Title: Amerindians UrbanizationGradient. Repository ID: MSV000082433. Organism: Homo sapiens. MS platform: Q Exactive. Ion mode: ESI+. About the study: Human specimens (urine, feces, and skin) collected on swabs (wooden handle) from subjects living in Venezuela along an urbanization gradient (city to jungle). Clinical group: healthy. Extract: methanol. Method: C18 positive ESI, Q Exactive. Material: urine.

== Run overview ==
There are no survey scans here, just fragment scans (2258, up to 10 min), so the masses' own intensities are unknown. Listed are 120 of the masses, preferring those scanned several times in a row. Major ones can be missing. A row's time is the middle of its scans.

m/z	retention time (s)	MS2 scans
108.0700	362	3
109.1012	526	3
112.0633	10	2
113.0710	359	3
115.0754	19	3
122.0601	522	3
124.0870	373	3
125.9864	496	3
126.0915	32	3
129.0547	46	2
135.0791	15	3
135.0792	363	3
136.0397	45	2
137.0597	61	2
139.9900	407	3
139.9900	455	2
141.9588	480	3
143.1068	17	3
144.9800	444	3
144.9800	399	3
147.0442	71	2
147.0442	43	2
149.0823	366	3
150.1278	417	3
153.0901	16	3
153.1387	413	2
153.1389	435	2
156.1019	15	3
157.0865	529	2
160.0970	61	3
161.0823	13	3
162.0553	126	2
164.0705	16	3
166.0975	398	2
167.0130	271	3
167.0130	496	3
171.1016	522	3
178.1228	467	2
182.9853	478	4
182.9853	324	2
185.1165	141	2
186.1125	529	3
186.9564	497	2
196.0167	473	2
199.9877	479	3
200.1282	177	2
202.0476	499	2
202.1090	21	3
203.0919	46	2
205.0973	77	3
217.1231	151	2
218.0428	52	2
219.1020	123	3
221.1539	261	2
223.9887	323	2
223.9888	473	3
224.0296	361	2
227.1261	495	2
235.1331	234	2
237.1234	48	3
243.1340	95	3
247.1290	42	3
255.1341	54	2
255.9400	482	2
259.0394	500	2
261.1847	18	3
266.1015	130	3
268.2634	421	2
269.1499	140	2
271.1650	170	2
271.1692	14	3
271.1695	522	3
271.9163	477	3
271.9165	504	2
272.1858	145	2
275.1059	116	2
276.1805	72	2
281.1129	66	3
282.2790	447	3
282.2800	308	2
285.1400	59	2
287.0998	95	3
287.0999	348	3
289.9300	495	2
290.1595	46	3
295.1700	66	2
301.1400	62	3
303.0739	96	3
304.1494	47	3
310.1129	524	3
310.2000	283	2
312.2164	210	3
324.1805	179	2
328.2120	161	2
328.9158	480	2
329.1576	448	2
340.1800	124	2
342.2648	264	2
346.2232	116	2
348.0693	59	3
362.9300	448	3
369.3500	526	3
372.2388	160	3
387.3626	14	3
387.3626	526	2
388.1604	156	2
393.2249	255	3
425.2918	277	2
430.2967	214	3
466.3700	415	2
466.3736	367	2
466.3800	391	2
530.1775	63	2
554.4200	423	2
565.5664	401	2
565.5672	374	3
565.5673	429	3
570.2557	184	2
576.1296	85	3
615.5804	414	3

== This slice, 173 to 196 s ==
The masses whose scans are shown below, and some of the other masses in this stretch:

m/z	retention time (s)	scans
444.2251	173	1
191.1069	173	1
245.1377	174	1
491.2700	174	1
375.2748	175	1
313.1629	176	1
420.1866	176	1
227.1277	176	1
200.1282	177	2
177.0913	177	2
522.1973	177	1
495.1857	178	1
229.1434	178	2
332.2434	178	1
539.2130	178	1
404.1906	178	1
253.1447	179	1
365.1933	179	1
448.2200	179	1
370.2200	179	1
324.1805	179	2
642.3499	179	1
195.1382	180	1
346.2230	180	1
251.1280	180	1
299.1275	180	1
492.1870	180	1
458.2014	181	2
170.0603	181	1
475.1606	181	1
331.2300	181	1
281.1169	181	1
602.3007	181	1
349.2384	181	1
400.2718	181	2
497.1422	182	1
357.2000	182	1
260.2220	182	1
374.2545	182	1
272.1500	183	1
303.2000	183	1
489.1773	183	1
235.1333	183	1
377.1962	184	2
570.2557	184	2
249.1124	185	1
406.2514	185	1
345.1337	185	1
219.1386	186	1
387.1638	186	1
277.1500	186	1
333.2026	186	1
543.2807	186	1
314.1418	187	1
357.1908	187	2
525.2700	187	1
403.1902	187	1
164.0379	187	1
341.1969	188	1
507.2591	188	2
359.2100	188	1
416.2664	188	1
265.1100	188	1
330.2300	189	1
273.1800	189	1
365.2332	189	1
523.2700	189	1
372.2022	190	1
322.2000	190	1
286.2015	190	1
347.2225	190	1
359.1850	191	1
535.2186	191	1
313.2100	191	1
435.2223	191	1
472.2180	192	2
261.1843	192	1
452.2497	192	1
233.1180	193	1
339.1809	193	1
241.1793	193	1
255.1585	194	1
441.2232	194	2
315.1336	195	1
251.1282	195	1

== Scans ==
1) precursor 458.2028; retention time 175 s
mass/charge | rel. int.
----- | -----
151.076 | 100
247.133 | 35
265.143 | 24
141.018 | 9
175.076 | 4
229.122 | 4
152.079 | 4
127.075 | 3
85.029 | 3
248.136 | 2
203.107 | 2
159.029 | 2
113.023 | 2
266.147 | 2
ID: Likely formula C21H28O10 ([M+NH4]+, ion C21H32NO10+). Class: Organooxygen compounds.
Peaks:
  141.018 C6H5O4+
  151.076 C9H11O2+
  175.076 C11H11O2+
  247.133 C15H19O3+
  265.143 C15H21O4+
Chance of each structure for C21H28O10 [M+NH4]+:
  gamma-CEHC glucuronide, Cc1c(OC2OC(C(=O)O)C(O)C(O)C2O)cc2c(c1C)OC(C)(CCC(=O)O)CC2 (0.45)
  other (0.55)

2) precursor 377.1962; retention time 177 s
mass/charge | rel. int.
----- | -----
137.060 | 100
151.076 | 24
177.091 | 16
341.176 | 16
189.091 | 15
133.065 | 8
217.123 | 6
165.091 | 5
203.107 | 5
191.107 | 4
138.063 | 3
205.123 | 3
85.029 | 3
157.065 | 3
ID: Composition C21H29O6+; not identified further. Class: Dibenzylbutane lignans.
Peaks:
  133.065 C9H9O+
  137.060 C8H9O2+
  151.076 C9H11O2+
  165.091 C10H13O2+
  177.091 C11H13O2+
  189.091 C12H13O2+
  203.107 C13H15O2+
  217.123 C14H17O2+
  341.176 C21H25O4+ (loss of 2 H2O)

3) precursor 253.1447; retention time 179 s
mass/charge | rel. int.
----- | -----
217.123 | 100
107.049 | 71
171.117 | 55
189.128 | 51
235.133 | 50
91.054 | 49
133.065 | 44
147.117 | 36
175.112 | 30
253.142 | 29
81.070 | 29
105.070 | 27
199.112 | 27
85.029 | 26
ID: A weak lead: FA 14:4;O2, C14H20O4, [M+H]+.
Peaks:
  81.070 C6H9+
  85.029 C4H5O2+
  91.054 C7H7+
  105.070 C8H9+
  107.049 C7H7O+
  133.065 C9H9O+
  147.117 C11H15+
  171.117 C13H15+
  175.112 C12H15O+ (loss of C2H6O3)
  189.128 C13H17O+ (loss of CH2O2 + H2O)
  199.112 C14H15O+ (loss of 3 H2O)
  217.123 C14H17O2+ (loss of 2 H2O)
  235.133 C14H19O3+ (loss of H2O)
  253.142 C14H21O4+ precursor

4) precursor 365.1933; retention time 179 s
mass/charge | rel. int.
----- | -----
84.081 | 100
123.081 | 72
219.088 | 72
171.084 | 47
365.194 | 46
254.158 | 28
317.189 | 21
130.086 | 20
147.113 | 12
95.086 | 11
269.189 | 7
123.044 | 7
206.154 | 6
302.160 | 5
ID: Likely formula C16H32N2O3S2 ([M+H]+, ion C16H33N2O3S2+). Class: Carboxylic acids and derivatives.
Peaks:
  84.081 C5H10N+
  95.086 C7H11+
  123.044 C7H7O2+
  123.081 C8H11O+
  130.086 C6H12NO2+
  147.113 C6H15N2O2+
  171.084 C9H15OS+
  206.154 C13H20NO+
  219.088 C10H19OS2+
  254.158 C14H24NOS+
  302.160 C15H28NOS2+ (loss of CH5NO2)
  317.189 C15H29N2O3S+ (loss of CH4S)
  365.194 C16H33N2O3S2+ precursor
Chance of each structure for C16H32N2O3S2 [M+H]+:
  CSCCC(CCCCC(=O)NCCCCC(N)C(=O)O)SC (in silico) (0.18)
  other (0.82)

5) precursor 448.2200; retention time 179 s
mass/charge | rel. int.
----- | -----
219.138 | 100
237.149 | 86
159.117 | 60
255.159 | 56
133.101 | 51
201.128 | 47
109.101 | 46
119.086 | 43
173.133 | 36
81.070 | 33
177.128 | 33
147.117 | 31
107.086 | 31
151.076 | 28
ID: Ranked ion formulas (unconfirmed): C20H34NO10+ 0.19. Fragments with one fitting formula: 173.133 C13H17+, 159.117 C12H15+, 147.117 C11H15+, 133.101 C10H13+, 119.086 C9H11+, 109.101 C8H13+, 107.086 C8H11+, 81.070 C6H9+.

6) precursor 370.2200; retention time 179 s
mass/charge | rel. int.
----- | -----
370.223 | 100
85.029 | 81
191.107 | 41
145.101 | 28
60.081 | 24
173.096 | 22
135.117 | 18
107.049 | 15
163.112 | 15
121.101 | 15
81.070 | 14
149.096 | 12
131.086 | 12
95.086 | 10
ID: A weak lead: CAR 12:3;O2, C19H31NO6, [M+H]+.
Peaks:
  60.081 C3H10N+
  81.070 C6H9+
  85.029 C4H5O2+
  95.086 C7H11+
  107.049 C7H7O+
  121.101 C9H13+
  131.086 C10H11+
  135.117 C10H15+
  145.101 C11H13+
  149.096 C10H13O+
  163.112 C11H15O+
  173.096 C12H13O+
  191.107 C12H15O2+
  370.223 C19H32NO6+ precursor

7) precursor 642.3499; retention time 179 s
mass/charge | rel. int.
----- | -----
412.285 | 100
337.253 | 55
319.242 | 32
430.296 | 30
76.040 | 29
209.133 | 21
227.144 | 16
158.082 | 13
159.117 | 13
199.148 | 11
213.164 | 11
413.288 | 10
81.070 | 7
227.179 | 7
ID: [M+H]+ of C32H51NO12; a weak lead is CC(CCC(=O)NCC(=O)O)C1CCC2C3C(O)CC4CC(OC5OC(C(=O)O)C(O)C(O)C5O)CCC4(C)C3CC(O)C12C or something close to it. Class: Steroids and steroid derivatives.
Peaks:
  76.040 C2H6NO2+
  81.070 C6H9+
  158.082 C7H12NO3+
  159.117 C12H15+
  199.148 C15H19+
  209.133 C16H17+
  213.164 C16H21+
  227.144 C16H19O+
  227.179 C17H23+
  319.242 C24H31+
  337.253 C24H33O+
  412.285 C26H38NO3+
  430.296 C26H40NO4+
Chance of each structure for C32H51NO12 [M+H]+:
  CC(CCC(=O)NCC(=O)O)C1CCC2C3C(O)CC4CC(OC5OC(C(=O)O)C(O)C(O)C5O)CCC4(C)C3CC(O)C12C (0.13)
  CC(CCC(=O)NCC(=O)O)C1CCC2C3CCC4CC(OC5OC(C(=O)O)C(O)C(O)C5O)CC(O)C4(C)C3CC(O)C12C (0.04)
  CC(CCC(=O)NCC(=O)O)C1CCC2C3C(O)CC4CC(O)CCC4(C)C3CC(OC3OC(C(=O)O)C(O)C(O)C3O)C12C (in silico) (0.03)
  other (0.80)

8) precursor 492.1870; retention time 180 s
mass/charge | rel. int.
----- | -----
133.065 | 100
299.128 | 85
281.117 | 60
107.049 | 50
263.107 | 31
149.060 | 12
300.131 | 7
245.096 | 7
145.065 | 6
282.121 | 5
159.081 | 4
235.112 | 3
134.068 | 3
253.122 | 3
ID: [M+NH4]+ of C24H26O10; a weak lead is Enterolactone 3''-glucuronide, O=C1OCC(Cc2cccc(OC3OC(C(=O)O)C(O)C(O)C3O)c2)C1Cc1cccc(O)c1 or something close to it. Class: Lignan glycosides.
Peaks:
  107.049 C7H7O+
  133.065 C9H9O+
  145.065 C10H9O+
  149.060 C9H9O2+
  245.096 C18H13O+
  263.107 C18H15O2+
  281.117 C18H17O3+
  299.128 C18H19O4+
Chance of each structure for C24H26O10 [M+NH4]+:
  Enterolactone 3''-glucuronide, O=C1OCC(Cc2cccc(OC3OC(C(=O)O)C(O)C(O)C3O)c2)C1Cc1cccc(O)c1 (0.26)
  Enterolactone 3'-glucuronide, O=C1OCC(Cc2cccc(O)c2)C1Cc1cccc(OC2OC(C(=O)O)C(O)C(O)C2O)c1 (0.24)
  other (0.50)

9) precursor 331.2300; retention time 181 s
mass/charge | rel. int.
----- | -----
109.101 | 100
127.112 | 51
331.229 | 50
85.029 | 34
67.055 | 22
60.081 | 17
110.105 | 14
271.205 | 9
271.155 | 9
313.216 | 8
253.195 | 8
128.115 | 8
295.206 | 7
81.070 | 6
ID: Fragments with one fitting formula: 109.101 C8H13+, 85.029 C4H5O2+, 81.070 C6H9+, 67.055 C5H7+, 60.081 C3H10N+. Possible markers: 85.029 (the acylcarnitine marker).

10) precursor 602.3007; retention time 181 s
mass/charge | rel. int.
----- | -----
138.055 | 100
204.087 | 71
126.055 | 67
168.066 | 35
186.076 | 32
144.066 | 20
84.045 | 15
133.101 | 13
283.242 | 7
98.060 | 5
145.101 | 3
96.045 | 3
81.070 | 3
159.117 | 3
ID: Ion formula probably C29H48NO10S+.
Peaks:
  84.045 C4H6NO+
  98.060 C5H8NO+
  126.055 C6H8NO2+
  133.101 C10H13+
  138.055 C7H8NO2+
  144.066 C6H10NO3+
  168.066 C8H10NO3+
  186.076 C8H12NO4+
  204.087 C8H14NO5+
  283.242 C21H31+

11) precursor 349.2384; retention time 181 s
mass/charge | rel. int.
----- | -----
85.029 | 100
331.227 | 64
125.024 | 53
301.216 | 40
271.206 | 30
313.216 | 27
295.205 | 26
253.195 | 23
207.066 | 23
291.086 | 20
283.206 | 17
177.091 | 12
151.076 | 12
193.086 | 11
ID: Likely Alfadolone, CC12CC(=O)C3C(CCC4CC(O)CCC43C)C1CCC2C(=O)CO or a close isomer (C21H32O4, [M+H]+).
Peaks:
  85.029 C4H5O2+
  125.024 C6H5O3+
  151.076 C9H11O2+
  177.091 C11H13O2+
  193.086 C11H13O3+
  207.066 C11H11O4+
  253.195 C19H25+
  271.206 C19H27O+ (loss of C2H6O3)
  283.206 C20H27O+
  295.205 C21H27O+ (loss of 3 H2O)
  301.216 C20H29O2+ (loss of CH4O2)
  313.216 C21H29O2+ (loss of 2 H2O)
  331.227 C21H31O3+ (loss of H2O)
Chance of each structure for C21H32O4 [M+H]+:
  Alfadolone, CC12CC(=O)C3C(CCC4CC(O)CCC43C)C1CCC2C(=O)CO (0.44)
  CC(=O)C1(O)CCC2C3CCC4CC(O)CCC4(C)C3C(=O)CC21C (0.21)
  CC(=O)C1CCC2C3CCC4CC(O)C(O)CC4(C)C3C(=O)CC12C (0.04)
  other (0.31)

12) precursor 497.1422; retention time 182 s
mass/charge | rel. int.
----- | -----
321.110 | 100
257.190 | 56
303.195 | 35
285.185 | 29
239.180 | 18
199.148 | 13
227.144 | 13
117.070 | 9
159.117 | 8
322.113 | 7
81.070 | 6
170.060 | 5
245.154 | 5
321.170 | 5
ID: Appears at about the same time as scan 8, and together they fit one molecule, C24H26O10, as [M+NH4]+ there and [M+Na]+ here. That would make the ion C24H26NaO10+.
Peaks:
  81.070 C6H9+
  117.070 C9H9+
  159.117 C12H15+
  199.148 C15H19+
  227.144 C16H19O+
  239.180 C18H23+
  245.154 C16H21O2+
  321.110 C18H18NaO4+

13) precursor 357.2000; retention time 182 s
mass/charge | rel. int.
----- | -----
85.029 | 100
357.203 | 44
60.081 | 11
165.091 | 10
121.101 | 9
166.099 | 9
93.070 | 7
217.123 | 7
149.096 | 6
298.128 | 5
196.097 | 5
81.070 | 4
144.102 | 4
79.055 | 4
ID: Fragments with one fitting formula: 121.101 C9H13+, 93.070 C7H9+, 85.029 C4H5O2+, 60.081 C3H10N+. Possible markers: 85.029 (the acylcarnitine marker).

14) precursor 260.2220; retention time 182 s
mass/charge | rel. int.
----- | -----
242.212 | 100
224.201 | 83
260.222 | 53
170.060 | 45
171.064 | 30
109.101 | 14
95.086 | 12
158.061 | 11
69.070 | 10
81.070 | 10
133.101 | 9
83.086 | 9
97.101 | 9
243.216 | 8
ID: Likely formula C14H29NO3 ([M+H]+, ion C14H30NO3+).
Peaks:
  69.070 C5H9+
  81.070 C6H9+
  83.086 C6H11+
  95.086 C7H11+
  97.101 C7H13+
  109.101 C8H13+
  133.101 C10H13+
  224.201 C14H26NO+ (loss of 2 H2O)
  242.212 C14H28NO2+ (loss of H2O)
  260.222 C14H30NO3+ precursor

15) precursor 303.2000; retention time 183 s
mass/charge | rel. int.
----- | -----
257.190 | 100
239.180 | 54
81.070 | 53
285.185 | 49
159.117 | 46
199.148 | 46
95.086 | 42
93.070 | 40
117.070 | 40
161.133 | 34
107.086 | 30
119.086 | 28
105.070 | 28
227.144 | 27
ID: Fragments with one fitting formula: 95.086 C7H11+, 93.070 C7H9+, 81.070 C6H9+.

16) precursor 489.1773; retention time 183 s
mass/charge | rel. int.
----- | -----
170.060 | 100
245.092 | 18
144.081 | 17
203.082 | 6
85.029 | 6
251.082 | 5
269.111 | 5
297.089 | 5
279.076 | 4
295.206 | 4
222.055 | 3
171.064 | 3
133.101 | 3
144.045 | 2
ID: Ion formula probably C26H25N4O6+. Class: Carboxylic acids and derivatives.
Peaks:
  85.029 C4H5O2+
  144.081 C10H10N+
  170.060 C11H8NO+
  203.082 C11H11N2O2+
  245.092 C13H13N2O3+
  251.082 C15H11N2O2+
  279.076 C16H11N2O3+
  297.089 C16H13N2O4+

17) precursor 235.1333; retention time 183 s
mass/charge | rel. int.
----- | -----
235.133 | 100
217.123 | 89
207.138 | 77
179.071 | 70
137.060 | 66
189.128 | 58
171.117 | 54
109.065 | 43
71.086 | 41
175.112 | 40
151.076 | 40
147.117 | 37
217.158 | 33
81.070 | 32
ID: Appears at about the same time as scan 3, and the two masses fit one molecule, C14H20O4, as [M+H]+ there and [M+H-H2O]+ here. That would make the ion C14H19O3+.
Peaks:
  81.070 C6H9+
  109.065 C7H9O+
  137.060 C8H9O2+ (loss of C6H10O)
  147.117 C11H15+ (loss of C3H4O3)
  151.076 C9H11O2+ (loss of C5H8O)
  171.117 C13H15+ (loss of CH2O2 + H2O)
  175.112 C12H15O+ (loss of C2H4O2)
  179.071 C10H11O3+ (loss of C4H8)
  189.128 C13H17O+ (loss of CH2O2)
  207.138 C13H19O2+ (loss of CO)
  217.123 C14H17O2+ (loss of H2O)
  235.133 C14H19O3+ precursor

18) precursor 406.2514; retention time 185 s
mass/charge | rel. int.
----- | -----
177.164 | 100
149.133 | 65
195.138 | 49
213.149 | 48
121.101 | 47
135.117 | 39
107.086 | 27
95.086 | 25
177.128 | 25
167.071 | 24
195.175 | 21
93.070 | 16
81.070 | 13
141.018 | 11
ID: Ranked ion formulas (unconfirmed): C23H37NO3P+ 0.08. Fragments with one fitting formula: 149.133 C11H17+, 135.117 C10H15+, 121.101 C9H13+, 107.086 C8H11+, 95.086 C7H11+, 93.070 C7H9+, 81.070 C6H9+.

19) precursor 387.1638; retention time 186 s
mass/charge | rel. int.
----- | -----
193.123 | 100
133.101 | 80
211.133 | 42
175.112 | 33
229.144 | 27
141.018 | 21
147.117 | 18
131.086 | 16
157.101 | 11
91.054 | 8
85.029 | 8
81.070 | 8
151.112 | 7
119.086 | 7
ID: Ion formula probably C16H28NaO9+. This ion alone may not settle the call.
Peaks:
  81.070 C6H9+
  85.029 C4H5O2+
  91.054 C7H7+
  119.086 C9H11+
  131.086 C10H11+
  133.101 C10H13+
  141.018 C6H5O4+
  147.117 C11H15+
  151.112 C10H15O+
  157.101 C12H13+
  175.112 C12H15O+
  193.123 C12H17O2+
  211.133 C12H19O3+
  229.144 C12H21O4+

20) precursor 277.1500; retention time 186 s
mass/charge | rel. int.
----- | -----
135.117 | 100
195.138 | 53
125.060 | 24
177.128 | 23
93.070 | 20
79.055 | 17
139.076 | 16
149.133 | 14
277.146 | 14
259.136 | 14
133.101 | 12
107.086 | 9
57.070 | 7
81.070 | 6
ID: Fragments with one fitting formula: 57.070 C4H9+.

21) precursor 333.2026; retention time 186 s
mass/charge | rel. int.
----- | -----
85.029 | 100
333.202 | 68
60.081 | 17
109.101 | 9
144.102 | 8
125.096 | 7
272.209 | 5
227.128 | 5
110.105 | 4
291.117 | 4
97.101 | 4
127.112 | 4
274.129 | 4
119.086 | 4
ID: Ion formula probably C15H29N2O6+.
Peaks:
  60.081 C3H10N+
  85.029 C4H5O2+
  109.101 C8H13+
  125.096 C8H13O+
  144.102 C7H14NO2+
  227.128 C12H19O4+
  333.202 C15H29N2O6+ precursor

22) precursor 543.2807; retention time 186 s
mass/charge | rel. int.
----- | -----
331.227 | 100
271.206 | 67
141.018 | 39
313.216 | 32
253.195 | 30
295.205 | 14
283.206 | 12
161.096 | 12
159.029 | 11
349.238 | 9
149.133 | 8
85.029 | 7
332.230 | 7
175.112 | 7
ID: Likely formula C27H42O11 ([M+H]+, ion C27H43O11+). Class: Steroids and steroid derivatives.
Peaks:
  85.029 C4H5O2+
  141.018 C6H5O4+
  149.133 C11H17+
  159.029 C6H7O5+
  161.096 C11H13O+
  175.112 C12H15O+
  253.195 C19H25+
  271.206 C19H27O+
  283.206 C20H27O+
  295.205 C21H27O+
  313.216 C21H29O2+
  331.227 C21H31O3+
  349.238 C21H33O4+
Chance of each structure for C27H42O11 [M+H]+:
  CC12CCC(OC3OC(C(=O)O)C(O)C(O)C3O)CC1CCC1C2C(=O)CC2(C)C1CCC2(O)C(O)CO (0.16)
  Cortolone-3-glucuronide, CC12CC(OC3OC(C(=O)O)C(O)C(O)C3O)CCC1CCC1C2C(=O)CC2(C)C1CCC2(O)C(O)CO (0.07)
  CC12CCC(O)CC1CCC1C2C(O)CC2(C)C1CCC2(O)C(=O)COC1OC(C(=O)O)C(O)C(O)C1O (0.04)
  other (0.73)

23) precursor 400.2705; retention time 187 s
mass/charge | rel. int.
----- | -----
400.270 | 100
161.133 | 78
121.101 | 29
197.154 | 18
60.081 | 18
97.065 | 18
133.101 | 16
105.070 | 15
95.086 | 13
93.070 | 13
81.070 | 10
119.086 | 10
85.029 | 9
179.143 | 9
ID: A weak lead: CAR 14:2;O2, C21H37NO6, [M+H]+.
Peaks:
  60.081 C3H10N+
  81.070 C6H9+
  85.029 C4H5O2+
  93.070 C7H9+
  95.086 C7H11+
  97.065 C6H9O+
  105.070 C8H9+
  119.086 C9H11+
  121.101 C9H13+
  133.101 C10H13+
  161.133 C12H17+
  179.143 C12H19O+
  197.154 C12H21O2+
  400.270 C21H38NO6+ precursor

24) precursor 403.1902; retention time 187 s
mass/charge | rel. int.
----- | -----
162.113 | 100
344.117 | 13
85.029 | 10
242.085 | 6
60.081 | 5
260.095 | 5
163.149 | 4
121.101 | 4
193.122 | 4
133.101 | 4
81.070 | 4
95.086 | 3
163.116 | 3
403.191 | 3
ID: Ranked ion formulas (unconfirmed): C18H31N2O6S+ 0.20. Neutral losses: C3H9N to 344.117. Fragments with one fitting formula: 85.029 C4H5O2+, 60.081 C3H10N+.

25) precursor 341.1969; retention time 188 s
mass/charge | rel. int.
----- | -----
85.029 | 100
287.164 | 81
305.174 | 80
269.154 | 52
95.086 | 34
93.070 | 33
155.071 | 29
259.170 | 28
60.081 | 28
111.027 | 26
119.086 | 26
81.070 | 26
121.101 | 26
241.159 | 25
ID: Likely formula C18H28O6 ([M+H]+, ion C18H29O6+).
Peaks:
  81.070 C6H9+
  85.029 C4H5O2+
  93.070 C7H9+
  95.086 C7H11+
  119.086 C9H11+
  121.101 C9H13+
  155.071 C8H11O3+
  241.159 C17H21O+
  259.170 C17H23O2+
  269.154 C18H21O2+
  287.164 C18H23O3+ (loss of 3 H2O)
  305.174 C18H25O4+ (loss of 2 H2O)

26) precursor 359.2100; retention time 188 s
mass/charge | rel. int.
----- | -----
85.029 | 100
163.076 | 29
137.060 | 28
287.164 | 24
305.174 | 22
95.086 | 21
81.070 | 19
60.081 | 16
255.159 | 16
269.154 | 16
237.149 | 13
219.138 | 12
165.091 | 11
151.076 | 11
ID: Fragments with one fitting formula: 95.086 C7H11+, 85.029 C4H5O2+, 81.070 C6H9+, 60.081 C3H10N+. Possible markers: 85.029 (the acylcarnitine marker).

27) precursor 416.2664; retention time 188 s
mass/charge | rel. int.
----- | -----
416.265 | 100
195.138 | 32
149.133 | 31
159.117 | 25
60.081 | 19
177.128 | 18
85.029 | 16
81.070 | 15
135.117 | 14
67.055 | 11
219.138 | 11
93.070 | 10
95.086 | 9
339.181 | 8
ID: Likely formula C21H37NO7 ([M+H]+, ion C21H38NO7+). Class: Fatty Acyls. A better scan would help confirm this.
Peaks:
  60.081 C3H10N+
  67.055 C5H7+
  81.070 C6H9+
  85.029 C4H5O2+
  93.070 C7H9+
  95.086 C7H11+
  135.117 C10H15+
  149.133 C11H17+
  159.117 C12H15+
  177.128 C12H17O+
  195.138 C12H19O2+
  219.138 C14H19O2+
  339.181 C18H27O6+
  416.265 C21H38NO7+ precursor

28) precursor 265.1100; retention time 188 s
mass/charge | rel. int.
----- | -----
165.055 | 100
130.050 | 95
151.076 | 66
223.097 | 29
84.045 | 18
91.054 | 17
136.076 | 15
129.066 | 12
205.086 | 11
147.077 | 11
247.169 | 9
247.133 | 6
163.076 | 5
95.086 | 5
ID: Composition C11H21O5S+; not identified further. This ion alone may not settle the call.

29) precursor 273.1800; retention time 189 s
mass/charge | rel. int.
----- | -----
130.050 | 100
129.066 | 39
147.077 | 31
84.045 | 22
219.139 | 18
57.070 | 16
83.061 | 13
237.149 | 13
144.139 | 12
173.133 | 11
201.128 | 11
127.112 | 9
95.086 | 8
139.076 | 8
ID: Likely N-octanoylglutamine, CCCCCCCC(=O)NC(CCC(N)=O)C(=O)O or a close isomer (C13H24N2O4, [M+H]+). Class: Carboxylic acids and derivatives. A better scan would help confirm this.
Peaks:
  57.070 C4H9+
  83.061 C4H7N2+
  84.045 C4H6NO+
  95.086 C7H11+
  127.112 C8H15O+
  129.066 C5H9N2O2+
  130.050 C5H8NO3+
  139.076 C8H11O2+
  144.139 C8H18NO+
  147.077 C5H11N2O3+
Chance of each structure for C13H24N2O4 [M+H]+:
  N-octanoylglutamine, CCCCCCCC(=O)NC(CCC(N)=O)C(=O)O (0.35)
  other (0.65)

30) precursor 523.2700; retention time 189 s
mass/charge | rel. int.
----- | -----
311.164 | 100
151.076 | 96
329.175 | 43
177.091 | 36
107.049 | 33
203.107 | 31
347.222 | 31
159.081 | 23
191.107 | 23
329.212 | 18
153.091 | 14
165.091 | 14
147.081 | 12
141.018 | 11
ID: Ranked ion formulas (unconfirmed): C31H39O7+ 0.37.

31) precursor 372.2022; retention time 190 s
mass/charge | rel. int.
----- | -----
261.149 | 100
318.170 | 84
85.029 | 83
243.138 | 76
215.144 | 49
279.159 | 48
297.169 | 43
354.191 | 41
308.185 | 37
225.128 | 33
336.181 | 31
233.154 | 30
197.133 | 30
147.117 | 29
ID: Likely formula C18H29NO7 ([M+H]+, ion C18H30NO7+).
Peaks:
  85.029 C4H5O2+
  147.117 C11H15+
  197.133 C15H17+
  215.144 C15H19O+
  225.128 C16H17O+
  233.154 C15H21O2+
  243.138 C16H19O2+
  261.149 C16H21O3+
  279.159 C16H23O4+ (loss of C2H7NO3)
  297.169 C16H25O5+ (loss of C2H5NO2)
  308.185 C17H26NO4+ (loss of CH2O2 + H2O)
  318.170 C18H24NO4+ (loss of 3 H2O)
  336.181 C18H26NO5+ (loss of 2 H2O)
  354.191 C18H28NO6+ (loss of H2O)

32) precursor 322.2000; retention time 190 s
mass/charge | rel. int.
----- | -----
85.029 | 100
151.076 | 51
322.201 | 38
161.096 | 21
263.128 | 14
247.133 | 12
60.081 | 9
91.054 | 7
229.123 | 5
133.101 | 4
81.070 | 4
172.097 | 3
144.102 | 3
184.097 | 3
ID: Composition C16H29NNaO4+; not identified further. Class: Fatty Acyls. This ion alone may not settle the call.
Peaks:
  60.081 C3H10N+
  85.029 C4H5O2+
  91.054 C7H7+
  133.101 C10H13+
  151.076 C9H11O2+
  161.096 C11H13O+
  322.201 C16H29NNaO4+ precursor

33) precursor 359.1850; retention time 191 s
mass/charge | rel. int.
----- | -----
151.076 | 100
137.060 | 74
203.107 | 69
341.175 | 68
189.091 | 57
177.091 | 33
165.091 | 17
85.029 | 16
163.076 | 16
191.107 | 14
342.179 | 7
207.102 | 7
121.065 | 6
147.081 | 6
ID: Composition C21H27O5+; not identified further.
Peaks:
  85.029 C4H5O2+
  121.065 C8H9O+
  137.060 C8H9O2+
  147.081 C10H11O+
  151.076 C9H11O2+
  163.076 C10H11O2+
  165.091 C10H13O2+
  177.091 C11H13O2+
  189.091 C12H13O2+
  191.107 C12H15O2+
  203.107 C13H15O2+
  207.102 C12H15O3+
  341.175 C21H25O4+ (loss of H2O)

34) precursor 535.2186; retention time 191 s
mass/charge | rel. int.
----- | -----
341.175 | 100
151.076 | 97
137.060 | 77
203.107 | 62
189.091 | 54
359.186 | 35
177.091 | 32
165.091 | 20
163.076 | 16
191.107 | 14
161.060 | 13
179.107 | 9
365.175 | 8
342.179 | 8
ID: Likely formula C27H34O11 ([M+H]+, ion C27H35O11+).
Peaks:
  137.060 C8H9O2+
  151.076 C9H11O2+
  161.060 C10H9O2+
  163.076 C10H11O2+
  165.091 C10H13O2+
  177.091 C11H13O2+
  179.107 C11H15O2+
  189.091 C12H13O2+
  191.107 C12H15O2+
  203.107 C13H15O2+
  341.175 C21H25O4+
  359.186 C21H27O5+
  365.175 C23H25O4+

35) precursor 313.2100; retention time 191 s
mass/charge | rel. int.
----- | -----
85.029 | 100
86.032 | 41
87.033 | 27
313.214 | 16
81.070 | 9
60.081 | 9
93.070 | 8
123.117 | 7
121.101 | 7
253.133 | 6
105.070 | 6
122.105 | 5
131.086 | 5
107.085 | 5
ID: Fragments with one fitting formula: 105.070 C8H9+, 93.070 C7H9+, 85.029 C4H5O2+, 81.070 C6H9+, 60.081 C3H10N+. Possible markers: 85.029 (the acylcarnitine marker).

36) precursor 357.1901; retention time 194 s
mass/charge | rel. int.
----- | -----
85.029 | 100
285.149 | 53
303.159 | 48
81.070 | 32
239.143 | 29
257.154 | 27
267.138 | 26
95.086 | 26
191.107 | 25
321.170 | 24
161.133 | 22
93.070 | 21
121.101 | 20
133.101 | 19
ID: Ion formula probably C18H29O7+. This ion alone may not settle the call.
Peaks:
  81.070 C6H9+
  85.029 C4H5O2+
  93.070 C7H9+
  95.086 C7H11+
  121.101 C9H13+
  133.101 C10H13+
  161.133 C12H17+
  191.107 C12H15O2+
  239.143 C17H19O+
  257.154 C17H21O2+
  267.138 C18H19O2+
  285.149 C18H21O3+
  303.159 C18H23O4+ (loss of 3 H2O)
  321.170 C18H25O5+ (loss of 2 H2O)

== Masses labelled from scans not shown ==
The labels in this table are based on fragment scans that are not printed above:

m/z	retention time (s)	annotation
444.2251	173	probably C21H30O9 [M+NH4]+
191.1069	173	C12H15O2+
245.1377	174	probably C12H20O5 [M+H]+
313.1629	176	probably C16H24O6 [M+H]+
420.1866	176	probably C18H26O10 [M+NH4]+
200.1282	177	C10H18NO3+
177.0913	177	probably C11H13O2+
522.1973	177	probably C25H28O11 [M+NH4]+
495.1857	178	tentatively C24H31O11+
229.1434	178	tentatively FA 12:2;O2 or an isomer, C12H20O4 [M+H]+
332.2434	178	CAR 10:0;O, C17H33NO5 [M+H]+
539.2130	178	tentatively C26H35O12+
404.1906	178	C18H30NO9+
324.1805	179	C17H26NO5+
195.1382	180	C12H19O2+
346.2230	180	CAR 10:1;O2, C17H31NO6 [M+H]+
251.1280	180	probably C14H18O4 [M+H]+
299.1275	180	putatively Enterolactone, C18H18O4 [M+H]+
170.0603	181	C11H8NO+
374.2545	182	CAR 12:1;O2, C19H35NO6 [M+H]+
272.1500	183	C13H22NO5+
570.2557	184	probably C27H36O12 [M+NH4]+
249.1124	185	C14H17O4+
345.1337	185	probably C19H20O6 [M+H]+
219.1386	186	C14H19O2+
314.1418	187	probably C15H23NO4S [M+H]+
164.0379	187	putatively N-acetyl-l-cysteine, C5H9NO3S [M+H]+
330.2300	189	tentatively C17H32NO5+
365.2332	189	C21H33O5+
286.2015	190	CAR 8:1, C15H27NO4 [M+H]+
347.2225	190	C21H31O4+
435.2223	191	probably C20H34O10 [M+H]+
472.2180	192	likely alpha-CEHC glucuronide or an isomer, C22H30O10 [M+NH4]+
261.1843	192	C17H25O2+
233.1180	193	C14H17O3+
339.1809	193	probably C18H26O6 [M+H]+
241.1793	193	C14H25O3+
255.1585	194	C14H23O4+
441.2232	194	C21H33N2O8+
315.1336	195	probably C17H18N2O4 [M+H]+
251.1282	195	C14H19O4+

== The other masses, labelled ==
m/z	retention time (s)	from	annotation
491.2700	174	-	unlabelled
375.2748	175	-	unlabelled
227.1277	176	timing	probably [M+H-H2O]+ of the molecule that gives 245.1377 (C12H20O5)
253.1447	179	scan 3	tentatively FA 14:4;O2, C14H20O4 [M+H]+
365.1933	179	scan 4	probably C16H32N2O3S2 [M+H]+
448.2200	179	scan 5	unlabelled
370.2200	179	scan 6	tentatively CAR 12:3;O2, C19H31NO6 [M+H]+
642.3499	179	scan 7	tentatively CC(CCC(=O)NCC(=O)O)C1CCC2C3C(O)CC4CC(OC5OC(C(=O)O)C(O)C(O)C5O)CCC4(C)C3CC(O)C12C or an isomer, C32H51NO12 [M+H]+
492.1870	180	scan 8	tentatively Enterolactone 3''-glucuronide or an isomer, C24H26O10 [M+NH4]+
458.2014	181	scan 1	probably C21H28O10 [M+NH4]+
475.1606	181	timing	probably [M+H]+ of the molecule that gives 492.1870 (tentatively Enterolactone 3''-glucuronide or an isomer)
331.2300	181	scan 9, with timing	probably [M+H-H2O]+ of the molecule that gives 349.2384 (likely Alfadolone or an isomer)
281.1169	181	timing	probably [M+H-H2O]+ of the molecule that gives 299.1275 (putatively Enterolactone)
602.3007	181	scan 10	tentatively C29H48NO10S+
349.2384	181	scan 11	likely Alfadolone or an isomer, C21H32O4 [M+H]+
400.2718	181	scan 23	tentatively CAR 14:2;O2, C21H37NO6 [M+H]+
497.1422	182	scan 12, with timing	probably [M+Na]+ of the molecule that gives 492.1870 (tentatively Enterolactone 3''-glucuronide or an isomer)
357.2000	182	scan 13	unlabelled
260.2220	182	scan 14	probably C14H29NO3 [M+H]+
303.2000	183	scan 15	unlabelled
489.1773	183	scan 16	tentatively C26H25N4O6+
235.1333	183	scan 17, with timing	probably [M+H-H2O]+ of the molecule that gives 253.1447 (tentatively FA 14:4;O2)
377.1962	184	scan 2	C21H29O6+
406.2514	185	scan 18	unlabelled
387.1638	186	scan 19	tentatively C16H28NaO9+
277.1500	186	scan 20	unlabelled
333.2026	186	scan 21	tentatively C15H29N2O6+
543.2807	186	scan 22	probably C27H42O11 [M+H]+
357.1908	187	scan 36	tentatively C18H29O7+
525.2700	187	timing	probably [M+H-H2O]+ of the molecule that gives 543.2807 (C27H42O11)
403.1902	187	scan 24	unlabelled
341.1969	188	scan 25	probably C18H28O6 [M+H]+
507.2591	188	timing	probably [M+H-2H2O]+ of the molecule that gives 543.2807 (C27H42O11)
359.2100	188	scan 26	unlabelled
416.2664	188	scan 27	probably C21H37NO7 [M+H]+
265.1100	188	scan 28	probably C11H21O5S+
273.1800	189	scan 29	likely N-octanoylglutamine or an isomer, C13H24N2O4 [M+H]+
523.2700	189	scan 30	unlabelled
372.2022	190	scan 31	probably C18H29NO7 [M+H]+
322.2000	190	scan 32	probably C16H29NNaO4+
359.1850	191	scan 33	C21H27O5+
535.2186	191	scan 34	probably C27H34O11 [M+H]+
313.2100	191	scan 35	unlabelled
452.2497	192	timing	probably [M+NH4]+ of the molecule that gives 435.2223 (C20H34O10)

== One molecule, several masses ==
- At 174 s, 2 masses probably come from one molecule, C12H20O5: 245.1377 [M+H]+ and 227.1277 [M+H-H2O]+.
- At 179 s, 2 masses probably come from one molecule, tentatively FA 14:4;O2 (C14H20O4): 253.1447 [M+H]+ and 235.1333 [M+H-H2O]+.
- At 180 s, 2 masses probably come from one molecule, putatively Enterolactone (C18H18O4): 299.1275 [M+H]+ and 281.1169 [M+H-H2O]+.
- At 180 s, 3 masses probably come from one molecule, tentatively Enterolactone 3''-glucuronide or an isomer (C24H26O10): 492.1870 [M+NH4]+, 475.1606 [M+H]+ and 497.1422 [M+Na]+.
- At 181 s, 2 masses probably come from one molecule, likely Alfadolone or an isomer (C21H32O4): 349.2384 [M+H]+ and 331.2300 [M+H-H2O]+.
- At 186 s, 3 masses probably come from one molecule, C27H42O11: 543.2807 [M+H]+, 525.2700 [M+H-H2O]+ and 507.2591 [M+H-2H2O]+.
- At 191 s, 2 masses probably come from one molecule, C20H34O10: 435.2223 [M+H]+ and 452.2497 [M+NH4]+.